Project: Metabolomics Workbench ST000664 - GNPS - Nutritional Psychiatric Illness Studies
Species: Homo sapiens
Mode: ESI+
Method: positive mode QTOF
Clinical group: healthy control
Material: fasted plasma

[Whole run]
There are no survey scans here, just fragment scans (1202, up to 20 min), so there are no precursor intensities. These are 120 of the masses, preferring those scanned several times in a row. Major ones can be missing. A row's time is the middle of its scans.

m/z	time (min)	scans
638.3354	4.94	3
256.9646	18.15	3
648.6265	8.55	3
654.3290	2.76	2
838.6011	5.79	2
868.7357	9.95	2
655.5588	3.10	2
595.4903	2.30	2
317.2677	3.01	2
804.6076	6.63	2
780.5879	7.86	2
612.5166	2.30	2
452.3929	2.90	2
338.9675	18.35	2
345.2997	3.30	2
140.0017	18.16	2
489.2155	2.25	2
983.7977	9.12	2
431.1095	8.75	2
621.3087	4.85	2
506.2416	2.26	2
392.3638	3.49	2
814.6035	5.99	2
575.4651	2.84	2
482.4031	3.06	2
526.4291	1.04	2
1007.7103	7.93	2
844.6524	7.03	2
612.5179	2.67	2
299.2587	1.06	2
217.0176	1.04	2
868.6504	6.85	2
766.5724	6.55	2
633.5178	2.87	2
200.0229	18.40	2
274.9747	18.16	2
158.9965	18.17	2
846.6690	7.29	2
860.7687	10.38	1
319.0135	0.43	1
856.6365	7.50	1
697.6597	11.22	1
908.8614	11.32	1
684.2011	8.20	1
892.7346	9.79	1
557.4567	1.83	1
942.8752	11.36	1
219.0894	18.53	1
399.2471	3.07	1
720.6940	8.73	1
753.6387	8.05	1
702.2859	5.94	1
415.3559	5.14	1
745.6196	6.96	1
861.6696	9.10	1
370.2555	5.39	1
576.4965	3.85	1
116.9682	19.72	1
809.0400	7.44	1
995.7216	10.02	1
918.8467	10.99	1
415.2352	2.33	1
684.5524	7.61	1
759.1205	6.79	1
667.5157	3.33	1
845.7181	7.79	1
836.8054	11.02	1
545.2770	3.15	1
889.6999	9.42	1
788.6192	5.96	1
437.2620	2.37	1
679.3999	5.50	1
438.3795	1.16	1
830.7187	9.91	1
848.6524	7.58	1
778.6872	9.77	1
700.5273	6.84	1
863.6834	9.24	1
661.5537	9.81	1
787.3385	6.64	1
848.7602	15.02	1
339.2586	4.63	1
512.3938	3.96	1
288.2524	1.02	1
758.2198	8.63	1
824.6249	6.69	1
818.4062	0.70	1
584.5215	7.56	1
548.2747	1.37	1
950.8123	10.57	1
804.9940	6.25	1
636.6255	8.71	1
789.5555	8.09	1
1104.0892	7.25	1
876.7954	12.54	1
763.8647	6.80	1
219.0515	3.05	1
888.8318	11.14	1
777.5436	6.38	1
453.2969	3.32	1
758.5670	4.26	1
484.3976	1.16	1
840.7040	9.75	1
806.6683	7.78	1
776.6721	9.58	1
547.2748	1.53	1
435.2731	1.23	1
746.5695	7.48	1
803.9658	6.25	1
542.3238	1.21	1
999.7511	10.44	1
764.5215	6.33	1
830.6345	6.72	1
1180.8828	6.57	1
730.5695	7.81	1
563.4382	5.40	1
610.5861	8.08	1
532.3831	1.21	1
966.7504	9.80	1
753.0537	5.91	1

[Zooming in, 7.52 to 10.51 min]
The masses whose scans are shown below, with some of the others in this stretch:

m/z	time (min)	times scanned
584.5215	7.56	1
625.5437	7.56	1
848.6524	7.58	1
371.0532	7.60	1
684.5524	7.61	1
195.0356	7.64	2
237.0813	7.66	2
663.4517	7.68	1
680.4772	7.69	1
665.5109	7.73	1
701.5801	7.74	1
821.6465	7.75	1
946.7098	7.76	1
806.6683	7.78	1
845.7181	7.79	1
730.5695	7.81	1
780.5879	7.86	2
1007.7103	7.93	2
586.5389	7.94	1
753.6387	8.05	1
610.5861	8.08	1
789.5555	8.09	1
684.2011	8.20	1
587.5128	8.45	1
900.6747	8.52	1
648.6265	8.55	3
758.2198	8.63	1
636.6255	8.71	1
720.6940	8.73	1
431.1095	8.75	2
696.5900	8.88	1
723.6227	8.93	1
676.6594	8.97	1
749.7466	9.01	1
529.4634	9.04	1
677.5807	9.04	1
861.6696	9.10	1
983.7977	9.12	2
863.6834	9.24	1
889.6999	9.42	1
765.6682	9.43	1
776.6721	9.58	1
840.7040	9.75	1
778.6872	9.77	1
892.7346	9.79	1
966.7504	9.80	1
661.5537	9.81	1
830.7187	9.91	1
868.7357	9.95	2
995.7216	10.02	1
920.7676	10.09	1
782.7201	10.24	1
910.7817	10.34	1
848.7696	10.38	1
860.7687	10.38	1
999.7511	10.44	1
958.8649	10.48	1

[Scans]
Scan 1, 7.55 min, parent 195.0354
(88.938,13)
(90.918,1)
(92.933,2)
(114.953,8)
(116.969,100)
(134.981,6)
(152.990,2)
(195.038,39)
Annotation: Reads as inorganic or metal-containing ion. (p = 0.80)

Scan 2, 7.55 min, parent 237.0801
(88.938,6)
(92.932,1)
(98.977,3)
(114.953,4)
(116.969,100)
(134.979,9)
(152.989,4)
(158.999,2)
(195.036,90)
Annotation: Reads as inorganic or metal-containing ion. (p = 0.93)

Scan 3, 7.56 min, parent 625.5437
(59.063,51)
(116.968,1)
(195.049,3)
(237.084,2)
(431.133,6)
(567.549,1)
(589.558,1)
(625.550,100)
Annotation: Best ion formula, uncertain: C37H73N2O5+. This ion alone may not settle the call.

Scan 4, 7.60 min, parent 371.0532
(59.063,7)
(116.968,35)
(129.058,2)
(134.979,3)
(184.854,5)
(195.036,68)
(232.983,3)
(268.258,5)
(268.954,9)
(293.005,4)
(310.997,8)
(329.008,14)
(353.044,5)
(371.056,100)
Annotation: Reads as metal adduct ion. (p = 0.78)

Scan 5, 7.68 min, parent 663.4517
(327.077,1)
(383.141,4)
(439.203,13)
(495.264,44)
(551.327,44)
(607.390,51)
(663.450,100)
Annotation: [M+H]+, C42H63O4P, CC(C)(C)c1ccc(OP(=O)(Oc2ccc(C(C)(C)C)cc2C(C)(C)C)Oc2ccc(C(C)(C)C)cc2C(C)(C)C)c(C(C)(C)C)c1, Tris(2,4-di-tert-butylphenyl)phosphate [level 2]. (Organic acids and derivatives / Organic phosphoric acids and derivatives).
Peak assignments: 663.450 C42H64O4P+ (precursor); 607.390 C38H56O4P+; 551.327 C34H48O4P+; 495.264 C30H40O4P+; 439.203 C26H32O4P+; 383.141 C22H24O4P+

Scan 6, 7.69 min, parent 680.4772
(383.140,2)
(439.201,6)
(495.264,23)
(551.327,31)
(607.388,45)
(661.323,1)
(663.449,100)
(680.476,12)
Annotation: Comes out with scan 5, and together they fit one molecule, C42H63O4P, as [M+H]+ there and [M+NH4]+ here. So this ion is probably C42H67NO4P+.

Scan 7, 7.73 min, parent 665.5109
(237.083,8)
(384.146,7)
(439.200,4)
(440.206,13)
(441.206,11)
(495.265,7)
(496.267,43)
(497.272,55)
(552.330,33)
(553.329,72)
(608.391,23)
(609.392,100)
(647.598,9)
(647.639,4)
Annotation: The ion is C41H70NaO5+. This ion alone may not settle the call.

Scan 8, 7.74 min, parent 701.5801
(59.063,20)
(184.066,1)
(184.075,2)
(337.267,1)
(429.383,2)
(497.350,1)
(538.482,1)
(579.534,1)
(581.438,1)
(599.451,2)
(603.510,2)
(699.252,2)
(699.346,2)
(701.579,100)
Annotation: The ion is C43H77N2O5+. This ion alone may not settle the call.

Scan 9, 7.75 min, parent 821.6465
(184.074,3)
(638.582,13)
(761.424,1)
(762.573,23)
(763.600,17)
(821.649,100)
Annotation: Probably SM 41:2;O2, C46H91N2O6P, as [M+Na]+. (p = 0.90).
Peak assignments: 821.649 C46H91N2NaO6P+ (precursor); 763.600 C44H85NaO6P+; 762.573 C43H82NNaO6P+

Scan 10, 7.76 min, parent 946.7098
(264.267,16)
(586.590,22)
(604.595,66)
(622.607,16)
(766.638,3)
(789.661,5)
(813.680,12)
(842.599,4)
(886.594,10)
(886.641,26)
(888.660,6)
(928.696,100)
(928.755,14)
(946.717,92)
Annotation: Best ion formula, uncertain: C52H100NO13+.

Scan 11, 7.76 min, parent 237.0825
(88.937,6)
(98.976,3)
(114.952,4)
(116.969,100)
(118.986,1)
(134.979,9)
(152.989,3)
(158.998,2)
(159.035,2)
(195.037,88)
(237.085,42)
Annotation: Reads as inorganic or metal-containing ion. (p = 0.93)

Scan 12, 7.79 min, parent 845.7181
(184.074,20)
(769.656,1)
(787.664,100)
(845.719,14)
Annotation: Best ion formula, uncertain: C48H97N2O9+. This ion alone may not settle the call. (p = 0.55).
Peak assignments: 845.719 C48H97N2O9+ (precursor); 787.664 C46H91O9+

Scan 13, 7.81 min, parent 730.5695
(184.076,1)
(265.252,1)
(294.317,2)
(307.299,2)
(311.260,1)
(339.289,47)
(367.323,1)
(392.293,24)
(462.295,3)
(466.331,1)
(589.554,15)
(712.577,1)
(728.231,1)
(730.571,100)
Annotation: A weak lead: PE O-36:2, C41H80NO7P, [M+H]+. (p = 0.55).
Peak assignments: 730.571 C41H81NO7P+ (precursor); 589.554 C39H73O3+; 462.295 C23H45NO6P+; 339.289 C21H39O3+; 307.299 C21H39O+

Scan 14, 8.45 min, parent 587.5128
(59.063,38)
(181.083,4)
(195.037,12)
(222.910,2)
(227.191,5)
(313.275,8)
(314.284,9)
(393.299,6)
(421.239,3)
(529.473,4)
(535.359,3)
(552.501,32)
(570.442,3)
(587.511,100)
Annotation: Best ion formula, uncertain: C37H67N2O3+. This ion alone may not settle the call.

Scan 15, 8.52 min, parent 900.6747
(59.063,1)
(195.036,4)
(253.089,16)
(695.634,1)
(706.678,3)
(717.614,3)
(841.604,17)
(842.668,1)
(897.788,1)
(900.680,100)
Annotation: Ion C52H96NNaO7P+, likely [M+Na]+ of C52H96NO7P; structure open. (p = 0.74). Class: Glycerophospholipids.
Peak assignments: 900.680 C52H96NNaO7P+ (precursor); 841.604 C49H87NaO7P+

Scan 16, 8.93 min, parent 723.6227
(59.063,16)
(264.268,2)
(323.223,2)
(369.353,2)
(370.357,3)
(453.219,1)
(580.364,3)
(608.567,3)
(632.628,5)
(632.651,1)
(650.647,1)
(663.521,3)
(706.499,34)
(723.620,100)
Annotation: Best ion formula, uncertain: C43H83N2O6+. This ion alone may not settle the call.

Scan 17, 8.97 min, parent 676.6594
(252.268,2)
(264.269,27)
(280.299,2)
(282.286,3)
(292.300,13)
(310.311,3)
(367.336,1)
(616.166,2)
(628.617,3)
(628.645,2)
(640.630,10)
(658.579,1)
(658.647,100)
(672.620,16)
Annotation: A weak lead: Cer 44:2;O2, C44H85NO3, [M+H]+. (p = 0.57).
Peak assignments: 658.647 C44H84NO2+; 292.300 C20H38N+; 264.269 C18H34N+

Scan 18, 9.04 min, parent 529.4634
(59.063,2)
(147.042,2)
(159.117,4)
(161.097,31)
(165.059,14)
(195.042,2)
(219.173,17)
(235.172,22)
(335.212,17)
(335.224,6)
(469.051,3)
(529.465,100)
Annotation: Small ions: 159.117 C12H15+. Formula candidates: C32H65O3S+, score 0.12.

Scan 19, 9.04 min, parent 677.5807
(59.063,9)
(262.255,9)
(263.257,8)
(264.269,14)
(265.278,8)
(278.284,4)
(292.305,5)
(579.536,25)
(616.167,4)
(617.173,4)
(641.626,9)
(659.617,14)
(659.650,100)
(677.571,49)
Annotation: Best ion formula, uncertain: C41H77N2O5+. This ion alone may not settle the call.

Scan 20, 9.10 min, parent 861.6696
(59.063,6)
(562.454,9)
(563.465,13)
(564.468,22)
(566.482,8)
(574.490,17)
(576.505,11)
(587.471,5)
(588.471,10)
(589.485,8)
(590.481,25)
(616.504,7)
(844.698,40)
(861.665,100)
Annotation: Best ion formula, uncertain: C50H95NaO7P+. This ion alone may not settle the call. (p = 0.59)

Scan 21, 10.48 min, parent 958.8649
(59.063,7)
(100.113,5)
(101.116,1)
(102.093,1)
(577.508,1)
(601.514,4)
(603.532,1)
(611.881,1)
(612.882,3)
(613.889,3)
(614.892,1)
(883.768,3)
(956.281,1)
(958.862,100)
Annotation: Best ion formula, uncertain: C61H114NO6+. The selected precursor is its M+2 isotope peak.

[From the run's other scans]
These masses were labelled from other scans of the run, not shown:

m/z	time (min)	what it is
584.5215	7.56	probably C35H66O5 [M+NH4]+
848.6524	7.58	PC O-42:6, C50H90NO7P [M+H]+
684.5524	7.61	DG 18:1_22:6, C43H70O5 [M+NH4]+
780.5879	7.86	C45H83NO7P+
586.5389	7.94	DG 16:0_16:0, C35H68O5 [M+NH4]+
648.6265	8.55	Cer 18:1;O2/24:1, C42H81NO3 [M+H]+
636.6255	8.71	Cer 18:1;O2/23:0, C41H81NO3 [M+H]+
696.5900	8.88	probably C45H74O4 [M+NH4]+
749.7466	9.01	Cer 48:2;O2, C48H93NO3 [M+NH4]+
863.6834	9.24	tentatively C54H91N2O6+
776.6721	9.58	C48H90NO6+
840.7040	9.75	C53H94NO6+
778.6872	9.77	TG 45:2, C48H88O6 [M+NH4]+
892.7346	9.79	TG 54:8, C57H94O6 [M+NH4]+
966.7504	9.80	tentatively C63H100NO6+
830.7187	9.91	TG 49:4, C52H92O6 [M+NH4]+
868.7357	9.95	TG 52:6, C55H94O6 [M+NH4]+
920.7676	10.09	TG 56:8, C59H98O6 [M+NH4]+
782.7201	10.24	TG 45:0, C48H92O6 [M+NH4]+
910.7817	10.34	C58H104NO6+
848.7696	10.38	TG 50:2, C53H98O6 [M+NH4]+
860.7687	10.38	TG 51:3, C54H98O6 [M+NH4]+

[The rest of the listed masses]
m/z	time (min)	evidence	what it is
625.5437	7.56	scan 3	tentatively C37H73N2O5+
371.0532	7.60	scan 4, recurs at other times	probably a metal adduct ion (perhaps background, or a peak's tail)
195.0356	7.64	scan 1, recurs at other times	probably an inorganic or metal-containing ion (perhaps background, or a peak's tail)
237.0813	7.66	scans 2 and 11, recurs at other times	probably an inorganic or metal-containing ion (perhaps background, or a peak's tail)
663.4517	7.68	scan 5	putatively Tris(2,4-di-tert-butylphenyl)phosphate, C42H63O4P [M+H]+, usually a lab contaminant
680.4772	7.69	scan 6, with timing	probably [M+NH4]+ of the molecule that gives 663.4517 (putatively Tris(2,4-di-tert-butylphenyl)phosphate), usually a lab contaminant
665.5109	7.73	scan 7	probably C41H70NaO5+
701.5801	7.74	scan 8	probably C43H77N2O5+
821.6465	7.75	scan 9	likely SM 41:2;O2, C46H91N2O6P [M+Na]+
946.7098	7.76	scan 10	tentatively C52H100NO13+
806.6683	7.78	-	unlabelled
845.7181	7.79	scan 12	tentatively C48H97N2O9+
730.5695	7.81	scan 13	tentatively PE O-36:2, C41H80NO7P [M+H]+
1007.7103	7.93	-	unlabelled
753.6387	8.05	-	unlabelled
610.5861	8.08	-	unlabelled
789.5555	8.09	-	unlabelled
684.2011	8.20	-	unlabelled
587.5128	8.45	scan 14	tentatively C37H67N2O3+
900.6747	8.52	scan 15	probably C52H96NO7P [M+Na]+
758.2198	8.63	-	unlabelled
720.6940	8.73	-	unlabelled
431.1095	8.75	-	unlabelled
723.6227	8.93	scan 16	tentatively C43H83N2O6+
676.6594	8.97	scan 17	tentatively Cer 44:2;O2, C44H85NO3 [M+H]+
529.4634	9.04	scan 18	unlabelled
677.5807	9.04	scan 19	tentatively C41H77N2O5+
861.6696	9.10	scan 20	tentatively C50H95NaO7P+
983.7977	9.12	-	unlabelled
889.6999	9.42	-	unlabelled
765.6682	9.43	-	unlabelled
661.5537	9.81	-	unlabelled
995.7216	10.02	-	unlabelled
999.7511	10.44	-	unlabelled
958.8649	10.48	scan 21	perhaps an isotope peak of C61H114NO6+

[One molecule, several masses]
- At 7.68 min, 2 masses probably come from one molecule, putatively Tris(2,4-di-tert-butylphenyl)phosphate (C42H63O4P), usually a lab contaminant: 663.4517 [M+H]+ and 680.4772 [M+NH4]+.